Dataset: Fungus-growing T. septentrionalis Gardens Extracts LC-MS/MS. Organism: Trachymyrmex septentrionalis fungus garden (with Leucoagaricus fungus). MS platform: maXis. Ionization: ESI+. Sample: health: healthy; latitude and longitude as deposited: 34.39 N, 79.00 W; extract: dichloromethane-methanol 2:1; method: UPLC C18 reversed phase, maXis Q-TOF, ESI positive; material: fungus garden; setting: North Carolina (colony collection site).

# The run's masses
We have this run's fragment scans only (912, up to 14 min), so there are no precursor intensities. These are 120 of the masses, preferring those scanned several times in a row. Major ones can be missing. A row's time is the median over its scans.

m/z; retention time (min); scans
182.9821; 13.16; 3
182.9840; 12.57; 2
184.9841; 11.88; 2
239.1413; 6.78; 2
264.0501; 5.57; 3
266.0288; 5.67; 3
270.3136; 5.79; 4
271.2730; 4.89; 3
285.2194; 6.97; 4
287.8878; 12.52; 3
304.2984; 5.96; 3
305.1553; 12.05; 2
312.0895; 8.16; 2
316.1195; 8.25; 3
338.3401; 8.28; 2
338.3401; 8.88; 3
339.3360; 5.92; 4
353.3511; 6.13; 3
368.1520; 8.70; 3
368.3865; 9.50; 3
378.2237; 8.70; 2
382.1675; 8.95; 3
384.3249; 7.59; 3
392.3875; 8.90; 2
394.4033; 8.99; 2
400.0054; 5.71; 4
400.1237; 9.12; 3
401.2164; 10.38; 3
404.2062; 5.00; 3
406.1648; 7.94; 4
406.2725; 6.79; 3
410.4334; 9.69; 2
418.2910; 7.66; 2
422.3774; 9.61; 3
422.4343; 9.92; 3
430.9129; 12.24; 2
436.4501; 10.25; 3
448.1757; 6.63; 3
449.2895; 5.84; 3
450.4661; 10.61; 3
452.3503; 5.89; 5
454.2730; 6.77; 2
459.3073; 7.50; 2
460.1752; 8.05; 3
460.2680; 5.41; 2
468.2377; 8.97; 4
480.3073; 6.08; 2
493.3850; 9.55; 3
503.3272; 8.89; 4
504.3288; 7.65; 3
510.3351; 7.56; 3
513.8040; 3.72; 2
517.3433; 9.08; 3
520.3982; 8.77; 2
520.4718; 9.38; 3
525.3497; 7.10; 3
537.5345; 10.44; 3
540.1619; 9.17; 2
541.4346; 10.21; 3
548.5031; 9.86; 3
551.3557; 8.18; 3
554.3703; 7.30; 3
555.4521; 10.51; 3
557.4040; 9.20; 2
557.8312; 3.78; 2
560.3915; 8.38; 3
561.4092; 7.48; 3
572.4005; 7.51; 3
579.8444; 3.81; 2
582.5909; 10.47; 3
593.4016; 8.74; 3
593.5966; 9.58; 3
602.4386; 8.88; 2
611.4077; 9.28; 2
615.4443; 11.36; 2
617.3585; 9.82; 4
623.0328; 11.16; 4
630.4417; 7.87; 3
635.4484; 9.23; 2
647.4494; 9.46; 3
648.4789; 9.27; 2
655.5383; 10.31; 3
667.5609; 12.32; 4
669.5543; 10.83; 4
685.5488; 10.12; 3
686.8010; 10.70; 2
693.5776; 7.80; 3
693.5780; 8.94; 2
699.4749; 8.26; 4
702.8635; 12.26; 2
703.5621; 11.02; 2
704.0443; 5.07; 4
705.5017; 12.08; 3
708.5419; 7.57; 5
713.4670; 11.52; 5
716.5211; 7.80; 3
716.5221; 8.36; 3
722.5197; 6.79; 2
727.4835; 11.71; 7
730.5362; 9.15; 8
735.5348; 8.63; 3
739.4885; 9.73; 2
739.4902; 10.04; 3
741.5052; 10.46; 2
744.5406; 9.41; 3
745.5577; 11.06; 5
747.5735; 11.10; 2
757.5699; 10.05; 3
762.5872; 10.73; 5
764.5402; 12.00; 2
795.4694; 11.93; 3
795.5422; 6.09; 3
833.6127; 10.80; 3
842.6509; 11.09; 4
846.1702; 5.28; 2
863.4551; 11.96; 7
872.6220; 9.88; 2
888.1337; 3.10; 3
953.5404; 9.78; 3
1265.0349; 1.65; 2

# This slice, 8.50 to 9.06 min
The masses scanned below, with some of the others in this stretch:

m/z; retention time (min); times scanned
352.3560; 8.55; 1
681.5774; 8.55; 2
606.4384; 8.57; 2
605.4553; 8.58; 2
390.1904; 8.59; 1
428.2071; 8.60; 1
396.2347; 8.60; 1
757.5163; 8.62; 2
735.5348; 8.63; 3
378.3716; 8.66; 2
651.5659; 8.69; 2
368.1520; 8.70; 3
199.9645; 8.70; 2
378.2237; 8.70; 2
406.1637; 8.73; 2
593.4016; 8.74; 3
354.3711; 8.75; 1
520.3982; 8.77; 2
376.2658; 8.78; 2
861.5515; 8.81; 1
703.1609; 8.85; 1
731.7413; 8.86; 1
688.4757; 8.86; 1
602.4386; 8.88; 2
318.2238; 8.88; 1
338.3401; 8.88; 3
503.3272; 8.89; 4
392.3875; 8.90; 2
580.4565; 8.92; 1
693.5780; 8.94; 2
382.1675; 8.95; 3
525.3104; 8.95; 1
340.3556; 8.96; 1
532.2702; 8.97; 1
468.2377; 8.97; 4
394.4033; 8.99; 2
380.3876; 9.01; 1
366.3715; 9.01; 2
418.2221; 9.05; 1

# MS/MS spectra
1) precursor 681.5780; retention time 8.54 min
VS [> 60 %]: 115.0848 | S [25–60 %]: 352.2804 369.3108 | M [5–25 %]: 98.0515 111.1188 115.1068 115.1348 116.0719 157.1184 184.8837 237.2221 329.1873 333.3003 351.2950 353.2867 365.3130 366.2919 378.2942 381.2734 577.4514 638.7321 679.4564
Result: Likely formula C40H76N2O6 ([M+H]+, ion C40H77N2O6+).

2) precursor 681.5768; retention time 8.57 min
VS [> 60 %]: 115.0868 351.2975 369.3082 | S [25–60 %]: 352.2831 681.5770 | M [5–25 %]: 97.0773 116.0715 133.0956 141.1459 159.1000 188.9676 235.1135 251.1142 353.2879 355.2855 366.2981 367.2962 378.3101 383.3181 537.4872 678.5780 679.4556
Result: Best ion formula, uncertain: C40H77N2O6+. Confidence 0.79. Class: Carboxylic acids and derivatives.
Assigned peaks: 97.0773: C5H9N2+ | 115.0868: C5H11N2O+ | 116.0715: C5H10NO2+ | 235.1135: C17H15O+ | 352.2831: C21H38NO3+ | 355.2855: C21H39O4+ | 366.2981: C22H40NO3+ | 367.2962: C21H39N2O3+ | 383.3181: C23H43O4+ | 537.4872: C34H65O4+ (C6H12N2O2 lost) | 681.5770: precursor

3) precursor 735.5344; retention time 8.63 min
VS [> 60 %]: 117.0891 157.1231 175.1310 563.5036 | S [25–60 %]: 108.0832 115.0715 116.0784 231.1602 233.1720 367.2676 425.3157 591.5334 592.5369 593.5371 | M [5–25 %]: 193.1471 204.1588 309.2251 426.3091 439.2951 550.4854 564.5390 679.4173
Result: Best ion formula, uncertain: C41H77NaO7P+. Another ion of the same compound would help confirm this.

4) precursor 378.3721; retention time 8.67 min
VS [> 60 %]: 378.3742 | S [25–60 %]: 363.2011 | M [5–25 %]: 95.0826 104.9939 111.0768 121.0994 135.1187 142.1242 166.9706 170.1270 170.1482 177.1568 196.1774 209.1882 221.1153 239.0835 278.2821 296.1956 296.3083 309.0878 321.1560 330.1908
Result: Best ion formula, uncertain: C25H48NO+. This scan alone may not settle the call. Much of the strong signal is not assigned to this ion.

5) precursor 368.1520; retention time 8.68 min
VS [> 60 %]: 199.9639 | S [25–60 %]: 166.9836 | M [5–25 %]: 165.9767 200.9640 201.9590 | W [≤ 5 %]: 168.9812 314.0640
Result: Best ion formula, uncertain: C19H30NS3+.

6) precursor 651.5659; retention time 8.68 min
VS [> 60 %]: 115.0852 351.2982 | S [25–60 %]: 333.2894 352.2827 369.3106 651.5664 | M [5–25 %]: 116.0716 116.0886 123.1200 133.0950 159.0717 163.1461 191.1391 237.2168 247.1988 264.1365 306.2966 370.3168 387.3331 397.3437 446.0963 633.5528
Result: Likely formula C39H74N2O5 ([M+H]+, ion C39H75N2O5+). Confidence 0.75.
Assigned peaks: 116.0716: C5H10NO2+ | 191.1391: C8H19N2O3+ | 333.2894: C21H37N2O+ | 351.2982: C21H39N2O2+ | 352.2827: C21H38NO3+ | 369.3106: C21H41N2O3+ | 397.3437: C23H45N2O3+ | 633.5528: C39H73N2O4+ (H2O lost) | 651.5664: precursor
Chance of each structure for C39H74N2O5 [M+H]+: CCCCCCCCC=CCCCCCCCC(=O)OC(CCCCCCCC)CCCCCCC(=O)NC(CCCN)C(=O)O 0.18 | CCCCCCC=CCCCCCCCC(=O)OC(CCCCCCCCC)CCCCCCCC(=O)NC(CCCN)C(=O)O 0.08 | not listed 0.74

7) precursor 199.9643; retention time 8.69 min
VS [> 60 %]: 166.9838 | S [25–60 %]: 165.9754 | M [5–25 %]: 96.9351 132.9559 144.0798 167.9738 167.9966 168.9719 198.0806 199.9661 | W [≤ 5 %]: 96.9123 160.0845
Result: Best ion formula, uncertain: C7H6NS3+. Much of the strong signal is not assigned to this ion.

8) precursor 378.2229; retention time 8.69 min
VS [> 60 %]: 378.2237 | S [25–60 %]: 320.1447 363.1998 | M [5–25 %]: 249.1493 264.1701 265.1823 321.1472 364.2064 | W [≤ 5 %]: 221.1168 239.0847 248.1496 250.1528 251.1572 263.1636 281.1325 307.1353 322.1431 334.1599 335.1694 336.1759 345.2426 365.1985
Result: Ranked ion formulas (unconfirmed): C18H37NO3PS+, score 0.08. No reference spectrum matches.

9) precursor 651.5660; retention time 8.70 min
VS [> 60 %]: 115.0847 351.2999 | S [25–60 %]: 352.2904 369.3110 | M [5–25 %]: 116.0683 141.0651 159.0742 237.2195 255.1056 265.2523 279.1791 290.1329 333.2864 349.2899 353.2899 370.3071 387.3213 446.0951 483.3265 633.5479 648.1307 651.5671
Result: Likely formula C39H74N2O5 ([M+H]+, ion C39H75N2O5+). This scan alone may not settle the call. Confidence 0.70.
Assigned peaks: 141.0651: C6H9N2O2+ | 265.2523: C18H33O+ | 349.2899: C26H37+ | 351.2999: C21H39N2O2+ | 352.2904: C24H36N2+• | 369.3110: C21H41N2O3+ | 387.3213: C21H43N2O4+ | 651.5671: precursor
Chance of each structure for C39H74N2O5 [M+H]+: CCCCCCCCC=CCCCCCCCC(=O)OC(CCCCCCCC)CCCCCCC(=O)NC(CCCN)C(=O)O 0.13 | CCCCCCC=CCCCCCCCC(=O)OC(CCCCCCCCC)CCCCCCCC(=O)NC(CCCN)C(=O)O 0.06 | not listed 0.81

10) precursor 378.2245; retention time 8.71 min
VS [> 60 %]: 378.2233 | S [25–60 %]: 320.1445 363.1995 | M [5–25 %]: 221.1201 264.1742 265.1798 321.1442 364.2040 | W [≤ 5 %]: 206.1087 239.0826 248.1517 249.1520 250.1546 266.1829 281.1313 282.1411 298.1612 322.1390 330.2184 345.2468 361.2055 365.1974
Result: Likely formula C25H31NS ([M+H]+, ion C25H32NS+). Confidence 0.82.
Assigned peaks: 221.1201: C16H15N+• | 249.1520: C18H19N+• | 264.1742: C19H22N+ (C6H10S lost) | 298.1612: C19H24NS+ (C6H8 lost) | 320.1445: C21H22NS+ (C4H10 lost) | 345.2468: C25H31N+• | 363.1995: C24H29NS+• | 378.2233: precursor

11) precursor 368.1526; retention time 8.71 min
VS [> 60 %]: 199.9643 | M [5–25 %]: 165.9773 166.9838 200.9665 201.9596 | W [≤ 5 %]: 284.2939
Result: Best ion formula, uncertain: C19H30NS3+.

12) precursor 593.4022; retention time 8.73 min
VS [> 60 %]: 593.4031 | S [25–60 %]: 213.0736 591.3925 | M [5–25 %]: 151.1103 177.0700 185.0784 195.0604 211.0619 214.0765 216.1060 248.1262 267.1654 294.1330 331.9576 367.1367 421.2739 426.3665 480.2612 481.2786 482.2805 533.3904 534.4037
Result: Ion formula C32H58NaO8+; adduct and structure open. This scan alone may not settle the call.

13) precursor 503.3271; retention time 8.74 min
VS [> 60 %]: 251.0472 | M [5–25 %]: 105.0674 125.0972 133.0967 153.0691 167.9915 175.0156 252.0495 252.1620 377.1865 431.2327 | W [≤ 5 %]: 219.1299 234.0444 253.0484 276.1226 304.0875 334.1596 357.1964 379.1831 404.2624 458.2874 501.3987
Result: Best ion formula, uncertain: C30H48O4P+. Confidence 0.57. Class: Organic phosphoric acids and derivatives.
Assigned peaks: 125.0972: C8H13O+ | 153.0691: C12H9+ | 175.0156: C6H8O4P+ | 251.0472: C12H12O4P+ | 377.1865: C21H30O4P+ (C9H18 lost) | 431.2327: C25H36O4P+ (C5H12 lost)
Chance of each structure for C30H47O4P [M+H]+: 2-heptylundecyl diphenyl phosphate, CCCCCCCCCC(CCCCCCC)COP(=O)(Oc1ccccc1)Oc1ccccc1 0.20 | bis(4-nonylphenyl) hydrogen phosphate, CCCCCCCCCc1ccc(OP(=O)(O)Oc2ccc(CCCCCCCCC)cc2)cc1 0.10 | dinonyl (2-phenylphenyl) phosphate, CCCCCCCCCOP(=O)(OCCCCCCCCC)Oc1ccccc1-c1ccccc1 0.05 | not listed 0.65

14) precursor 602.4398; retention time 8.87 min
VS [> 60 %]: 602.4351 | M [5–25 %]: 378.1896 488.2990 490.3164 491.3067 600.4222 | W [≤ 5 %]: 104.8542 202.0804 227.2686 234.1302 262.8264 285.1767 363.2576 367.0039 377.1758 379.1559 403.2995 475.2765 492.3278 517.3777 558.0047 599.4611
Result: Best ion formula, uncertain: C34H61NNaO6+.

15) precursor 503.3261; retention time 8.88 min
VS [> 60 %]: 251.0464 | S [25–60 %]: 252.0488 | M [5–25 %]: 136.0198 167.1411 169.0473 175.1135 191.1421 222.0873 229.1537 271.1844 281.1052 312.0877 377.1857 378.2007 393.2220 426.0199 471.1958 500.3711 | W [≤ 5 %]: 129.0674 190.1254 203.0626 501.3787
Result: Best ion formula, uncertain: C30H48O4P+. This scan alone may not settle the call. Confidence 0.73.
Assigned peaks: 191.1421: C13H19O+ | 251.0464: C12H12O4P+ | 377.1857: C21H30O4P+ (C9H18 lost) | 393.2220: C22H34O4P+ (C8H14 lost)
Chance of each structure for C30H47O4P [M+H]+: bis(4-nonylphenyl) hydrogen phosphate, CCCCCCCCCc1ccc(OP(=O)(O)Oc2ccc(CCCCCCCCC)cc2)cc1 0.34 | not listed 0.66

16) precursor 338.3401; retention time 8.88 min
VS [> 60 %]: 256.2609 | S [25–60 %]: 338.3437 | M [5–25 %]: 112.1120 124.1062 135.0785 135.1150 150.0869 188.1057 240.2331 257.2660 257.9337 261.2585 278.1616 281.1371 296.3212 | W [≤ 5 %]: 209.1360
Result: Ion formula C22H44NO+; adduct and structure open. This scan alone may not settle the call. Much of the strong signal is not assigned to this ion.

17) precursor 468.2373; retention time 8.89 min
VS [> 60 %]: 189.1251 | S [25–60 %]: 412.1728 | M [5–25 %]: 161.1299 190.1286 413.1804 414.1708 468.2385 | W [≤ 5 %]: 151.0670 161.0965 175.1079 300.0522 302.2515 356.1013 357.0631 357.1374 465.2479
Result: Best ion formula, uncertain: C27H34NO6+. This scan alone may not settle the call. Much of the strong signal is not assigned to this ion.

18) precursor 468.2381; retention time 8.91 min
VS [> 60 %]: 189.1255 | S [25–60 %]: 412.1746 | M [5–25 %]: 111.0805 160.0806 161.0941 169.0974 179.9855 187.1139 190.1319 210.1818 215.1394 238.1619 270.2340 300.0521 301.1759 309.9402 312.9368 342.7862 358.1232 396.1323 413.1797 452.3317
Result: Best ion formula, uncertain: C27H34NO6+.

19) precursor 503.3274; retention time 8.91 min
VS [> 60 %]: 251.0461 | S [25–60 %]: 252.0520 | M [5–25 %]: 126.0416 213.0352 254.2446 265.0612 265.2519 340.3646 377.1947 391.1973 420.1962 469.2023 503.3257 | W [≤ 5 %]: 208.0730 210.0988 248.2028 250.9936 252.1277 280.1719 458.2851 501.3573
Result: Best ion formula, uncertain: C30H48O4P+. This scan alone may not settle the call. Confidence 0.73.
Assigned peaks: 251.0461: C12H12O4P+ | 265.0612: C13H14O4P+ | 265.2519: C18H33O+ | 503.3257: precursor
Chance of each structure for C30H47O4P [M+H]+: bis(4-nonylphenyl) hydrogen phosphate, CCCCCCCCCc1ccc(OP(=O)(O)Oc2ccc(CCCCCCCCC)cc2)cc1 0.34 | not listed 0.66

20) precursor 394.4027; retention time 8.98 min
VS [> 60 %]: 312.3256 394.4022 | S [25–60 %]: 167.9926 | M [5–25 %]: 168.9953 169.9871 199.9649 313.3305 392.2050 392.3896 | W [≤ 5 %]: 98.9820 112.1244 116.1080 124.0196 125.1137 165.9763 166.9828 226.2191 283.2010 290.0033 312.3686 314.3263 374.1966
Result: Likely formula C26H51NO ([M+H]+, ion C26H52NO+). Confidence 0.81.
Assigned peaks: 116.1080: C6H14NO+ | 312.3256: C20H42NO+ (C6H10 lost) | 394.4022: precursor
Chance of each structure for C26H51NO [M+H]+: CCCCCCCCCCCCCCCCCCCC(=O)NC1CCCCC1 (in silico) 0.17 | CC(C)CCCC(C)CCCC(C)CCCC(C)CC(=O)NC1CCCCC1 (in silico) 0.03 | not listed 0.80

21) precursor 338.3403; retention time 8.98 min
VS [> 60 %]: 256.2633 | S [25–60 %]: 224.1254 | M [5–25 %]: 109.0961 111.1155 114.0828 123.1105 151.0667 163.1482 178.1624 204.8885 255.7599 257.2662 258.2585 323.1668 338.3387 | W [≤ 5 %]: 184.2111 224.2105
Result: Ion formula C22H44NO+; adduct and structure open. This scan alone may not settle the call. Confidence 0.93.
Assigned peaks: 163.1482: C12H19+ | 256.2633: C16H34NO+ (C6H10 lost) | 338.3387: precursor

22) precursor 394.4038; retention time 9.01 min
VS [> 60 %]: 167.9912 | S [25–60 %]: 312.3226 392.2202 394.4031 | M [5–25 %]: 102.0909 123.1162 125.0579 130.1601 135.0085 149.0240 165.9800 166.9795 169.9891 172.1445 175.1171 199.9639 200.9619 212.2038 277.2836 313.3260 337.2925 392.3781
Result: Ion formula C26H52NO+; adduct and structure open. This scan alone may not settle the call. Much of the strong signal is not assigned to this ion.

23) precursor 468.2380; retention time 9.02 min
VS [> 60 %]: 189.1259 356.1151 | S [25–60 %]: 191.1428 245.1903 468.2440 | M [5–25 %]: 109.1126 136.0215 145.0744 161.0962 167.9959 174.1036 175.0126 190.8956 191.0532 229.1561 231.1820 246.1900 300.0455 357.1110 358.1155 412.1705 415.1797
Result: Best ion formula, uncertain: C27H34NO6+. Confidence 0.81.
Assigned peaks: 161.0962: C11H13O+ | 175.0126: C5H5NO6+• | 191.1428: C13H19O+ | 245.1903: C17H25O+ | 356.1151: C19H18NO6+ (C8H16 lost) | 468.2440: precursor

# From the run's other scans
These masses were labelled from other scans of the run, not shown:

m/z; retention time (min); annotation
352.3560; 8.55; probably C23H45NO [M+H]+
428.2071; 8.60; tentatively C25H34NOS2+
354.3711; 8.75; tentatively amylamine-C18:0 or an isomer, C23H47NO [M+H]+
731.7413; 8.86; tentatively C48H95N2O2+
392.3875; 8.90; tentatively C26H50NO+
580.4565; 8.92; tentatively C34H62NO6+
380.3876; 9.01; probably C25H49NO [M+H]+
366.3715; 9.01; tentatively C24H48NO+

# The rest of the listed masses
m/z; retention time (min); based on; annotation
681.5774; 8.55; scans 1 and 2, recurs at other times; probably C40H76N2O6 [M+H]+ (perhaps background, or a peak's tail)
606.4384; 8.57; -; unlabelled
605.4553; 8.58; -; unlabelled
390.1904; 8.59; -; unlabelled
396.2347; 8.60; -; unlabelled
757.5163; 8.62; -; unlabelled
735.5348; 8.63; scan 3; tentatively C41H77NaO7P+
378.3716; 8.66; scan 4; tentatively C25H48NO+ (the spectrum may be mixed)
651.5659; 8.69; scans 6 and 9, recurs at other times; probably C39H74N2O5 [M+H]+ (perhaps background, or a peak's tail)
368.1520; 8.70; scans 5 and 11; tentatively C19H30NS3+
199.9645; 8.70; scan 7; tentatively C7H6NS3+ (the spectrum may be mixed)
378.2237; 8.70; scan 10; probably C25H31NS [M+H]+
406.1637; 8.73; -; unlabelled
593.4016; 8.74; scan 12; probably C32H58NaO8+
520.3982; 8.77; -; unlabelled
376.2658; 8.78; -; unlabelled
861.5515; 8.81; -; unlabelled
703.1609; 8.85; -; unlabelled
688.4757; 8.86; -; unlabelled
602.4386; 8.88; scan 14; tentatively C34H61NNaO6+
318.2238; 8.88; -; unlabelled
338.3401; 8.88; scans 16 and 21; probably C22H44NO+ (the spectrum may be mixed)
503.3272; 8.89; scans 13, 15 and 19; tentatively C30H48O4P+
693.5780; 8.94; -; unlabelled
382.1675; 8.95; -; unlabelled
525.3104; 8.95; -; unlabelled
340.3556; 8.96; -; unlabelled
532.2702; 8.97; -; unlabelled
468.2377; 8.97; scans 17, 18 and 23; tentatively C27H34NO6+ (the spectrum may be mixed)
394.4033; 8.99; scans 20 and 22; probably C26H51NO [M+H]+
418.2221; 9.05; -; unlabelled